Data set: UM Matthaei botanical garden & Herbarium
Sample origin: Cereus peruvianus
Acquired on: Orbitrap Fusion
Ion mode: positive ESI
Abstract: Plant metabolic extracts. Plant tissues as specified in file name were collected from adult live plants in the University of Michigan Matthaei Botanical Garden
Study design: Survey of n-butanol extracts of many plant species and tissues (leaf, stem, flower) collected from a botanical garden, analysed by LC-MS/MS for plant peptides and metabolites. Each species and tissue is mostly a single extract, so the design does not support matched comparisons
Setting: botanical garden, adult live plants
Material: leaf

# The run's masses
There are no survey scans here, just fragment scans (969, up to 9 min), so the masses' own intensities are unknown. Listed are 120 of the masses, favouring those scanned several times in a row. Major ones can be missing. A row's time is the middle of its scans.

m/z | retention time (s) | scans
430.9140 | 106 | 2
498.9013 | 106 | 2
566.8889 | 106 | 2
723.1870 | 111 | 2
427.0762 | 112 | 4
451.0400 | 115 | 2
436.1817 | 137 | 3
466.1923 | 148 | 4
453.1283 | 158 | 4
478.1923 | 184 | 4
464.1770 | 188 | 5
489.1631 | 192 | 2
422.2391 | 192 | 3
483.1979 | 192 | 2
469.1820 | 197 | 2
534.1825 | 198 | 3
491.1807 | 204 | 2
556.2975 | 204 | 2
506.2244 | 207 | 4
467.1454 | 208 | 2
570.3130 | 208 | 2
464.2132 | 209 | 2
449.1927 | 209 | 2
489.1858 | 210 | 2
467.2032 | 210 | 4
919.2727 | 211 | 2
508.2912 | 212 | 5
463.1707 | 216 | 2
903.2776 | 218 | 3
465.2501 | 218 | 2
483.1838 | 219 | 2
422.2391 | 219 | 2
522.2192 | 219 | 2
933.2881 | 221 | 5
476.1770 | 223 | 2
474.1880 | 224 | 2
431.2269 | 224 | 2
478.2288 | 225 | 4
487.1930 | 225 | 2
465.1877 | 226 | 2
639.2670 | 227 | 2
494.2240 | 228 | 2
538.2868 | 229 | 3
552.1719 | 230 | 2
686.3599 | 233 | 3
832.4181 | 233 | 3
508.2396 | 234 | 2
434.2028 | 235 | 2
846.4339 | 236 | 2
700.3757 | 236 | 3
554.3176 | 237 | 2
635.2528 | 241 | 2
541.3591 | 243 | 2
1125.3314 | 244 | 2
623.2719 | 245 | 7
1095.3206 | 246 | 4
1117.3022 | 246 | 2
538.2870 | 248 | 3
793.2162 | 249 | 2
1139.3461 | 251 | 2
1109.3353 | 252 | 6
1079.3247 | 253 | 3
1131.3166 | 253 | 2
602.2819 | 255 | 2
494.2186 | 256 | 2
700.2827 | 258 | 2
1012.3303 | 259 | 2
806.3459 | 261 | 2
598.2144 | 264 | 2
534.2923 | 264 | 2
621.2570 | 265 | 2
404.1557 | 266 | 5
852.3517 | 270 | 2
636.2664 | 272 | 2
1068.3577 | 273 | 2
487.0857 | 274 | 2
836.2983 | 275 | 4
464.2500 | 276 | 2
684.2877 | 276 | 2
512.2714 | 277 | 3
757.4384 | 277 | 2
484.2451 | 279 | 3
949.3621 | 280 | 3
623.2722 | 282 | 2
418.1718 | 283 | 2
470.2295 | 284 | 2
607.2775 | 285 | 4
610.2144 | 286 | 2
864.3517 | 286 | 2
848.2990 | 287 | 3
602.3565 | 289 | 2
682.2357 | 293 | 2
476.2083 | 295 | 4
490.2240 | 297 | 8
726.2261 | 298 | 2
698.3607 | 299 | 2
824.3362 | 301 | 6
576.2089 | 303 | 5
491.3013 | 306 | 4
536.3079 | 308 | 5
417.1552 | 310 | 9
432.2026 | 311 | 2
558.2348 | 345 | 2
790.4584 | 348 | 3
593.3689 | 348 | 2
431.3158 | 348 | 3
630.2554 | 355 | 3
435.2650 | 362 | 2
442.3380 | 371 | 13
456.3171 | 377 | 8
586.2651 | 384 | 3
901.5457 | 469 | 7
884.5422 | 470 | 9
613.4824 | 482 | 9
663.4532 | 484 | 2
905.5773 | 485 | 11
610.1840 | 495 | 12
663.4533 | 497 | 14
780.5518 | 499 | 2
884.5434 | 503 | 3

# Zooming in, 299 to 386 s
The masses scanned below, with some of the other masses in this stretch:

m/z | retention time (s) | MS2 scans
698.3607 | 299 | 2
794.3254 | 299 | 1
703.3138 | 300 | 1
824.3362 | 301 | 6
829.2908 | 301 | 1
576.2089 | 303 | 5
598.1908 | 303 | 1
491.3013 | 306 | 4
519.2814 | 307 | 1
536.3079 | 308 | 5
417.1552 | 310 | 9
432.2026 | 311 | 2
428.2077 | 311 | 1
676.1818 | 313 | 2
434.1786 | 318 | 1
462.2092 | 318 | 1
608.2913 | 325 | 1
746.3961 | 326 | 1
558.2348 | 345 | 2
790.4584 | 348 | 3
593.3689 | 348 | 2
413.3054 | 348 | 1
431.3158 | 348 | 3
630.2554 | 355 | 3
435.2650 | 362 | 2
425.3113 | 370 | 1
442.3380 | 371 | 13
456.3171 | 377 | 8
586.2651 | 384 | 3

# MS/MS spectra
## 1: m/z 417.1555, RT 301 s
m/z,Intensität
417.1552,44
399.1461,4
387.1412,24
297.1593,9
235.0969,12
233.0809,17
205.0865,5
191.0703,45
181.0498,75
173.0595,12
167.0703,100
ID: Composition C22H25O8+; not identified further. Likely class: Furanoid lignans.
Fragment ions: 417.1552: C22H25O8+ precursor; 399.1461: C22H23O7+ (loss of H2O); 235.0969: C13H15O4+; 233.0809: C13H13O4+; 205.0865: C12H13O3+; 191.0703: C11H11O3+; 181.0498: C9H9O4+; 173.0595: C11H9O2+; 167.0703: C9H11O3+

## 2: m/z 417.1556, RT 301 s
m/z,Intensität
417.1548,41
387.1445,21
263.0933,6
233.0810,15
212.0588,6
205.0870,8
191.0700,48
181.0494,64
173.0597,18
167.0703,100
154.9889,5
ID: Composition C22H25O8+; not identified further. Likely class: Furanoid lignans.
Fragment ions: 417.1548: C22H25O8+ precursor; 387.1445: C21H23O7+ (loss of CH2O); 233.0810: C13H13O4+; 205.0870: C12H13O3+; 191.0700: C11H11O3+; 181.0494: C9H9O4+; 173.0597: C11H9O2+; 167.0703: C9H11O3+

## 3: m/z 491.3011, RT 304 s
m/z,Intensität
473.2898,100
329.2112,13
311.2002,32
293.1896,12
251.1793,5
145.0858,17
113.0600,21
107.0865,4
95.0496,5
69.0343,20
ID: C28H43O7+; most likely C28H42O7 as [M+H]+. No structure assigned. Likely class: Steroids and steroid derivatives.
Fragment ions: 473.2898: C28H41O6+ (loss of H2O); 329.2112: C21H29O3+; 311.2002: C21H27O2+; 251.1793: C19H23+; 145.0858: C7H13O3+; 113.0600: C6H9O2+; 107.0865: C8H11+; 95.0496: C6H7O+; 69.0343: C4H5O+
Ranked candidates: COC1CC(OC2CCC3(C)C(=CCC4C3C(=O)C3OC(C)C5CCC4(O)C35C)C2)OC(C)C1O as [M+H]+, p=9%; COC1CC(OC2CCC3(C)C(=CCC4C3CC(O)C3(C)C(O)(C(C)=O)CCC43O)C2)OC(C)C1O as [M+H-H2O]+, p=8%; COC1CC(OC2CCC3(C)C(=CCC4C3CCC3(C)C5C6COC43OC5CO6)C2)OC(C)C1O as [M+H]+, p=6%; other, p=77%

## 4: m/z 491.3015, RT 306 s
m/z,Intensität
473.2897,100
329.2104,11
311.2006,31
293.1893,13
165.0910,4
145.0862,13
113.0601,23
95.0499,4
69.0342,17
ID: C28H43O7+; most likely C28H42O7 as [M+H]+. No structure assigned. Likely class: Steroids and steroid derivatives.
Fragment ions: 473.2897: C28H41O6+ (loss of H2O); 329.2104: C21H29O3+; 311.2006: C21H27O2+; 165.0910: C10H13O2+; 145.0862: C7H13O3+; 113.0601: C6H9O2+; 95.0499: C6H7O+; 69.0342: C4H5O+
Ranked candidates: COC1CC(OC2CCC3(C)C(=CCC4C3C(=O)C3OC(C)C5CCC4(O)C35C)C2)OC(C)C1O as [M+H]+, p=9%; COC1CC(OC2CCC3(C)C(=CCC4C3CC(O)C3(C)C(O)(C(C)=O)CCC43O)C2)OC(C)C1O as [M+H-H2O]+, p=8%; COC1CC(OC2CCC3(C)C(=CCC4C3CCC3(C)C5C6COC43OC5CO6)C2)OC(C)C1O as [M+H]+, p=6%; other, p=77%

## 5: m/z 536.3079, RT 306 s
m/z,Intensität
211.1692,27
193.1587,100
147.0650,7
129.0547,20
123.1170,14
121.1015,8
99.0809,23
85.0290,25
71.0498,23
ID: C25H46NO11+; most likely C25H42O11 as [M+NH4]+. No structure assigned.
Fragment ions: 211.1692: C13H23O2+; 193.1587: C13H21O+; 147.0650: C6H11O4+; 129.0547: C6H9O3+; 123.1170: C9H15+; 121.1015: C9H13+; 99.0809: C6H11O+; 85.0290: C4H5O2+; 71.0498: C4H7O+

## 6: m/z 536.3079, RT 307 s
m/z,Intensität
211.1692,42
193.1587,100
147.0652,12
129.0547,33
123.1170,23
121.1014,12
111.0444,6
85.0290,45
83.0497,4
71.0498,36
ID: C25H46NO11+; most likely C25H42O11 as [M+NH4]+. No structure assigned.
Fragment ions: 211.1692: C13H23O2+; 193.1587: C13H21O+; 147.0652: C6H11O4+; 129.0547: C6H9O3+; 123.1170: C9H15+; 121.1014: C9H13+; 111.0444: C6H7O2+; 85.0290: C4H5O2+; 83.0497: C5H7O+; 71.0498: C4H7O+

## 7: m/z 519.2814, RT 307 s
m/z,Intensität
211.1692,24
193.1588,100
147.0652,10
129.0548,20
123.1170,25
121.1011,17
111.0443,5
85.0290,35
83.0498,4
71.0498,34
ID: Elutes with scan 5, and together they fit one molecule, C25H42O11, as [M+NH4]+ there and [M+H]+ here. That would make the ion C25H43O11+.
Fragment ions: 211.1692: C13H23O2+; 193.1588: C13H21O+; 147.0652: C6H11O4+; 129.0548: C6H9O3+; 123.1170: C9H15+; 121.1011: C9H13+; 111.0443: C6H7O2+; 85.0290: C4H5O2+; 83.0498: C5H7O+; 71.0498: C4H7O+

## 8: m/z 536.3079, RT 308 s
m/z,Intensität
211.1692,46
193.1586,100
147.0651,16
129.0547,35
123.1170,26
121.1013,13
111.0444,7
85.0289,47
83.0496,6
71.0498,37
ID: C25H46NO11+; most likely C25H42O11 as [M+NH4]+. No structure assigned.
Fragment ions: 211.1692: C13H23O2+; 193.1586: C13H21O+; 147.0651: C6H11O4+; 129.0547: C6H9O3+; 123.1170: C9H15+; 121.1013: C9H13+; 111.0444: C6H7O2+; 85.0289: C4H5O2+; 83.0496: C5H7O+; 71.0498: C4H7O+

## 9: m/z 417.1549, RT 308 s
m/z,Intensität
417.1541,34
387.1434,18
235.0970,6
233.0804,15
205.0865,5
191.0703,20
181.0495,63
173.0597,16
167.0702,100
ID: Composition C22H25O8+; not identified further.
Fragment ions: 417.1541: C22H25O8+ precursor; 387.1434: C21H23O7+ (loss of CH2O); 235.0970: C13H15O4+; 233.0804: C13H13O4+; 205.0865: C12H13O3+; 191.0703: C11H11O3+; 181.0495: C9H9O4+; 173.0597: C11H9O2+; 167.0702: C9H11O3+

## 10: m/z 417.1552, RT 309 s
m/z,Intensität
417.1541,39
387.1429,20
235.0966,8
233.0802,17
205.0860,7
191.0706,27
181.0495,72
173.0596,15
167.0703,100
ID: Composition C22H25O8+; not identified further. Likely class: Furanoid lignans.
Fragment ions: 417.1541: C22H25O8+ precursor; 387.1429: C21H23O7+ (loss of CH2O); 235.0966: C13H15O4+; 233.0802: C13H13O4+; 205.0860: C12H13O3+; 191.0706: C11H11O3+; 181.0495: C9H9O4+; 173.0596: C11H9O2+; 167.0703: C9H11O3+

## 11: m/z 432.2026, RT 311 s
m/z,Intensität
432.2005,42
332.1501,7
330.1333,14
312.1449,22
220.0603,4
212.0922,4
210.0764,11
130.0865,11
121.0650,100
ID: Candidate ion formulas, none certain: C23H30NO7+ 0.57. Assuming C23H30NO7+: peaks explained: 332.1501 C18H22NO5+, 330.1333 C18H20NO5+, 312.1449 C15H22NO6+, 220.0603 C11H10NO4+, 212.0922 C10H14NO4+, 210.0764 C10H12NO4+, 130.0865 C6H12NO2+, 121.0650 C8H9O+.

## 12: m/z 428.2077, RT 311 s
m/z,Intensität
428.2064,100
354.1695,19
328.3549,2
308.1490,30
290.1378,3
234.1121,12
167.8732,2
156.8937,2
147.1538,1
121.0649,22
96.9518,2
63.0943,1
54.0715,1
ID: Ion formula probably C24H30NO6+. A better scan would help confirm this.
Fragment ions: 428.2064: C24H30NO6+ precursor; 354.1695: C21H24NO4+ (loss of C3H6O2); 308.1490: C16H22NO5+; 290.1378: C16H20NO4+; 234.1121: C13H16NO3+; 121.0649: C8H9O+

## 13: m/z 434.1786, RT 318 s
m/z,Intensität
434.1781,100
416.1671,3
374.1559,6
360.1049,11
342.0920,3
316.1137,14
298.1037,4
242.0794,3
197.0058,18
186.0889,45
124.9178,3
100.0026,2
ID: Ion formula probably C20H29NNaO8+.
Fragment ions: 434.1781: C20H29NNaO8+ precursor; 416.1671: C20H27NNaO7+ (loss of H2O); 374.1559: C18H25NNaO6+ (loss of C2H4O2); 360.1049: C16H19NNaO7+ (loss of C4H10O); 298.1037: C15H17NNaO4+; 242.0794: C12H13NNaO3+; 197.0058: C6H6NaO6+; 186.0889: C10H13NNaO+; 100.0026: C3H2NO3+
Ranked candidates for C20H29NO8 [M+Na]+: CCOC(=O)c1[nH]c(COC(C)=O)c(CCCOC(C)=O)c1CCCOC(C)=O, p=46%; other, p=54%

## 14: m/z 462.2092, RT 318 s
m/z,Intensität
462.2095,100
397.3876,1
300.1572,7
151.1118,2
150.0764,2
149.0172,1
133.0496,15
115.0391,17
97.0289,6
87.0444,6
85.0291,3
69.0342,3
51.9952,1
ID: Losses from the precursor: C6H10O5 to 300.1572. Low-mass fragments fit 115.0391 C5H7O3+, 97.0289 C5H5O2+, 87.0444 C4H7O2+, 85.0291 C4H5O2+, 69.0342 C4H5O+. Candidate ion formulas, none certain: C22H33NNaO8+ 0.39.

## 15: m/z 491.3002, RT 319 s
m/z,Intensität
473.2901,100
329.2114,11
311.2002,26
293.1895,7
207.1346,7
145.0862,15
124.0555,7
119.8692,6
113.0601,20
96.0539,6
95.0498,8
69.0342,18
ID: C28H43O7+; most likely C28H42O7 as [M+H]+. No structure assigned. Likely class: Steroids and steroid derivatives.
Fragment ions: 473.2901: C28H41O6+ (loss of H2O); 329.2114: C21H29O3+; 311.2002: C21H27O2+; 145.0862: C7H13O3+; 113.0601: C6H9O2+; 95.0498: C6H7O+; 69.0342: C4H5O+
Ranked candidates: COC1CC(OC2CCC3(C)C(=CCC4C3C(=O)C3OC(C)C5CCC4(O)C35C)C2)OC(C)C1O as [M+H]+, p=9%; COC1CC(OC2CCC3(C)C(=CCC4C3CC(O)C3(C)C(O)(C(C)=O)CCC43O)C2)OC(C)C1O as [M+H-H2O]+, p=8%; COC1CC(OC2CCC3(C)C(=CCC4C3CCC3(C)C5C6COC43OC5CO6)C2)OC(C)C1O as [M+H]+, p=6%; other, p=77%

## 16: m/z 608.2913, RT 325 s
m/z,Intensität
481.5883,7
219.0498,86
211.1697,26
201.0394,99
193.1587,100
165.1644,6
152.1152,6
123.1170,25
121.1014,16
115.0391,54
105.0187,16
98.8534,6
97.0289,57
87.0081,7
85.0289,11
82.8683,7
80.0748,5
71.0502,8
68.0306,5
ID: Ion formula probably C27H46NO14+.
Fragment ions: 219.0498: C8H11O7+; 211.1697: C13H23O2+; 201.0394: C8H9O6+; 193.1587: C13H21O+; 165.1644: C12H21+; 123.1170: C9H15+; 121.1014: C9H13+; 115.0391: C5H7O3+; 105.0187: C3H5O4+; 97.0289: C5H5O2+; 87.0081: C3H3O3+; 85.0289: C4H5O2+; 71.0502: C4H7O+

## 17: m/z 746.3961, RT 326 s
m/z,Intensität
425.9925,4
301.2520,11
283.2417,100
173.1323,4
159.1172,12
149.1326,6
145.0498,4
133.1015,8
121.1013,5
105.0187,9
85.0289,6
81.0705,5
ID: C36H60NO15+; most likely C36H56O15 as [M+NH4]+. No structure assigned. Likely class: Steroids and steroid derivatives.
Fragment ions: 301.2520: C21H33O+; 283.2417: C21H31+; 173.1323: C13H17+; 159.1172: C12H15+; 149.1326: C11H17+; 145.0498: C6H9O4+; 133.1015: C10H13+; 121.1013: C9H13+; 105.0187: C3H5O4+; 85.0289: C4H5O2+; 81.0705: C6H9+

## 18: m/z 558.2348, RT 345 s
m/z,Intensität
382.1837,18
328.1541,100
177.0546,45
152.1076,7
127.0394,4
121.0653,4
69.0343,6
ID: Candidate ion formulas, none certain: C29H36NO10+ 0.52. Assuming C29H36NO10+: peaks explained: 328.1541 C19H22NO4+, 177.0546 C10H9O3+, 152.1076 C9H14NO+, 127.0394 C6H7O3+, 121.0653 C8H9O+, 69.0343 C4H5O+.

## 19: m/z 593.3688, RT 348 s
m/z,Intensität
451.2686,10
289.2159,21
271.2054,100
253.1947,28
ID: C33H53O9+; most likely C33H52O9 as [M+H]+. No structure assigned. Likely class: Steroids and steroid derivatives.
Fragment ions: 451.2686: C25H39O7+; 289.2159: C19H29O2+; 271.2054: C19H27O+; 253.1947: C19H25+

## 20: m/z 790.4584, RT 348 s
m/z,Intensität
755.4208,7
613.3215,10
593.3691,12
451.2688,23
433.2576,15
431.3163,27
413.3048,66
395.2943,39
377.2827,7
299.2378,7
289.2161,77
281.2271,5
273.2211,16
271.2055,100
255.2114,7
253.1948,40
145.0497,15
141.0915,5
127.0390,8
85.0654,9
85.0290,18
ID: C39H68NO15+; most likely C39H64O15 as [M+NH4]+. No structure assigned. Likely class: Steroids and steroid derivatives.
Fragment ions: 755.4208: C39H63O14+ (loss of H2O + NH3); 613.3215: C31H49O12+; 593.3691: C33H53O9+; 451.2688: C25H39O7+; 433.2576: C25H37O6+; 431.3163: C27H43O4+; 413.3048: C27H41O3+; 395.2943: C27H39O2+; 377.2827: C27H37O+; 299.2378: C21H31O+; 289.2161: C19H29O2+; 281.2271: C21H29+; 273.2211: C19H29O+; 271.2055: C19H27O+; 255.2114: C19H27+; 253.1948: C19H25+; 145.0497: C6H9O4+; 141.0915: C8H13O2+; 127.0390: C6H7O3+; 85.0654: C5H9O+; 85.0290: C4H5O2+

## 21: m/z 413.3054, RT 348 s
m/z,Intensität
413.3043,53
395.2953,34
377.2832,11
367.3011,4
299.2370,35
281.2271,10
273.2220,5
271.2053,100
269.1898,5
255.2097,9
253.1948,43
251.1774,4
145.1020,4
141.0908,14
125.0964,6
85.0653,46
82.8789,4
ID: Composition C27H41O3+; not identified further. Likely class: Steroids and steroid derivatives.
Fragment ions: 413.3043: C27H41O3+ precursor; 395.2953: C27H39O2+ (loss of H2O); 377.2832: C27H37O+ (loss of 2 H2O); 367.3011: C26H39O+ (loss of CH2O2); 299.2370: C21H31O+; 281.2271: C21H29+; 273.2220: C19H29O+; 271.2053: C19H27O+; 269.1898: C19H25O+; 255.2097: C19H27+; 253.1948: C19H25+; 145.1020: C11H13+; 141.0908: C8H13O2+; 125.0964: C8H13O+; 85.0653: C5H9O+

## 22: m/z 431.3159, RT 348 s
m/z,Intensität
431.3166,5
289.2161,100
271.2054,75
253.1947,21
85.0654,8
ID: Composition C27H43O4+; not identified further.
Fragment ions: 431.3166: C27H43O4+ precursor; 289.2161: C19H29O2+; 271.2054: C19H27O+; 253.1947: C19H25+; 85.0654: C5H9O+

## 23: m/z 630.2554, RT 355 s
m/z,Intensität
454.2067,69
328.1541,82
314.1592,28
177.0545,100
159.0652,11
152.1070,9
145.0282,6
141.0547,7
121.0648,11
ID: Low-mass fragments fit 141.0547 C7H9O3+. Candidate ion formulas, none certain: C32H40NO12+ 0.40.

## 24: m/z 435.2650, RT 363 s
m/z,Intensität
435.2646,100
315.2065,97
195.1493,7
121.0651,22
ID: Composition C27H35N2O3+; not identified further.
Fragment ions: 435.2646: C27H35N2O3+ precursor; 315.2065: C19H27N2O2+; 195.1493: C11H19N2O+; 121.0651: C8H9O+

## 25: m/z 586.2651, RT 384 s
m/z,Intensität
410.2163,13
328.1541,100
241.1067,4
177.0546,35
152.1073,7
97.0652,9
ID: Candidate ion formulas, none certain: C31H40NO10+ 0.70. Assuming C31H40NO10+: peaks explained: 410.2163 C21H32NO7+, 328.1541 C19H22NO4+, 241.1067 C12H17O5+, 177.0546 C10H9O3+, 152.1073 C9H14NO+, 97.0652 C6H9O+.

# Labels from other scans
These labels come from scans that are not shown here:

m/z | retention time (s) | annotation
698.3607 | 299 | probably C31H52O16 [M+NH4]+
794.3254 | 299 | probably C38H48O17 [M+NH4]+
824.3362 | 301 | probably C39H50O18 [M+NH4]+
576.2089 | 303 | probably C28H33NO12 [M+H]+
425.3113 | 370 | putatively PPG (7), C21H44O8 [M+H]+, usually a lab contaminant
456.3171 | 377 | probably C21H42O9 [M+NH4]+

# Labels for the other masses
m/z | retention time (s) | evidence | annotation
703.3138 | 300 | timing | probably [M+Na]+ of the molecule that gives 698.3607 (C31H52O16)
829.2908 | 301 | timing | probably [M+Na]+ of the molecule that gives 824.3362 (C39H50O18)
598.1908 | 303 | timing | probably [M+Na]+ of the molecule that gives 576.2089 (C28H33NO12)
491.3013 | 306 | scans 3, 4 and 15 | probably C28H42O7 [M+H]+
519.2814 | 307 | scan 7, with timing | probably [M+H]+ of the molecule that gives 536.3079 (C25H42O11)
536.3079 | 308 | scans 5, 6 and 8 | probably C25H42O11 [M+NH4]+
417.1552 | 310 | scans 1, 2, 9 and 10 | C22H25O8+
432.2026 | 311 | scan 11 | not assigned
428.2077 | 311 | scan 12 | tentatively C24H30NO6+
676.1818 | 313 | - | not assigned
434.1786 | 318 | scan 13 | tentatively C20H29NNaO8+
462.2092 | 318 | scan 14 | not assigned
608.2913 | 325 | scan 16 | tentatively C27H46NO14+
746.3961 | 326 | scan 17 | probably C36H56O15 [M+NH4]+
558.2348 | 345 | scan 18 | not assigned
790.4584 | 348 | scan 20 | probably C39H64O15 [M+NH4]+
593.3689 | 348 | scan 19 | probably C33H52O9 [M+H]+
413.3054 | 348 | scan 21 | C27H41O3+
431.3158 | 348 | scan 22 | C27H43O4+
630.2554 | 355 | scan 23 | not assigned
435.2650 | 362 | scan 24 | C27H35N2O3+
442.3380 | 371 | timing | probably [M+NH4]+ of the molecule that gives 425.3113 (putatively PPG (7)), usually a lab contaminant
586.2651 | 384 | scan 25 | not assigned

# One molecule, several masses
- At 299 s, 2 masses probably come from one molecule, C31H52O16: 698.3607 [M+NH4]+ and 703.3138 [M+Na]+.
- At 301 s, 2 masses probably come from one molecule, C39H50O18: 824.3362 [M+NH4]+ and 829.2908 [M+Na]+.
- At 303 s, 2 masses probably come from one molecule, C28H33NO12: 576.2089 [M+H]+ and 598.1908 [M+Na]+.
- At 308 s, 2 masses probably come from one molecule, C25H42O11: 536.3079 [M+NH4]+ and 519.2814 [M+H]+.
- At 370 s, 2 masses probably come from one molecule, putatively PPG (7) (C21H44O8), usually a lab contaminant: 425.3113 [M+H]+ and 442.3380 [M+NH4]+.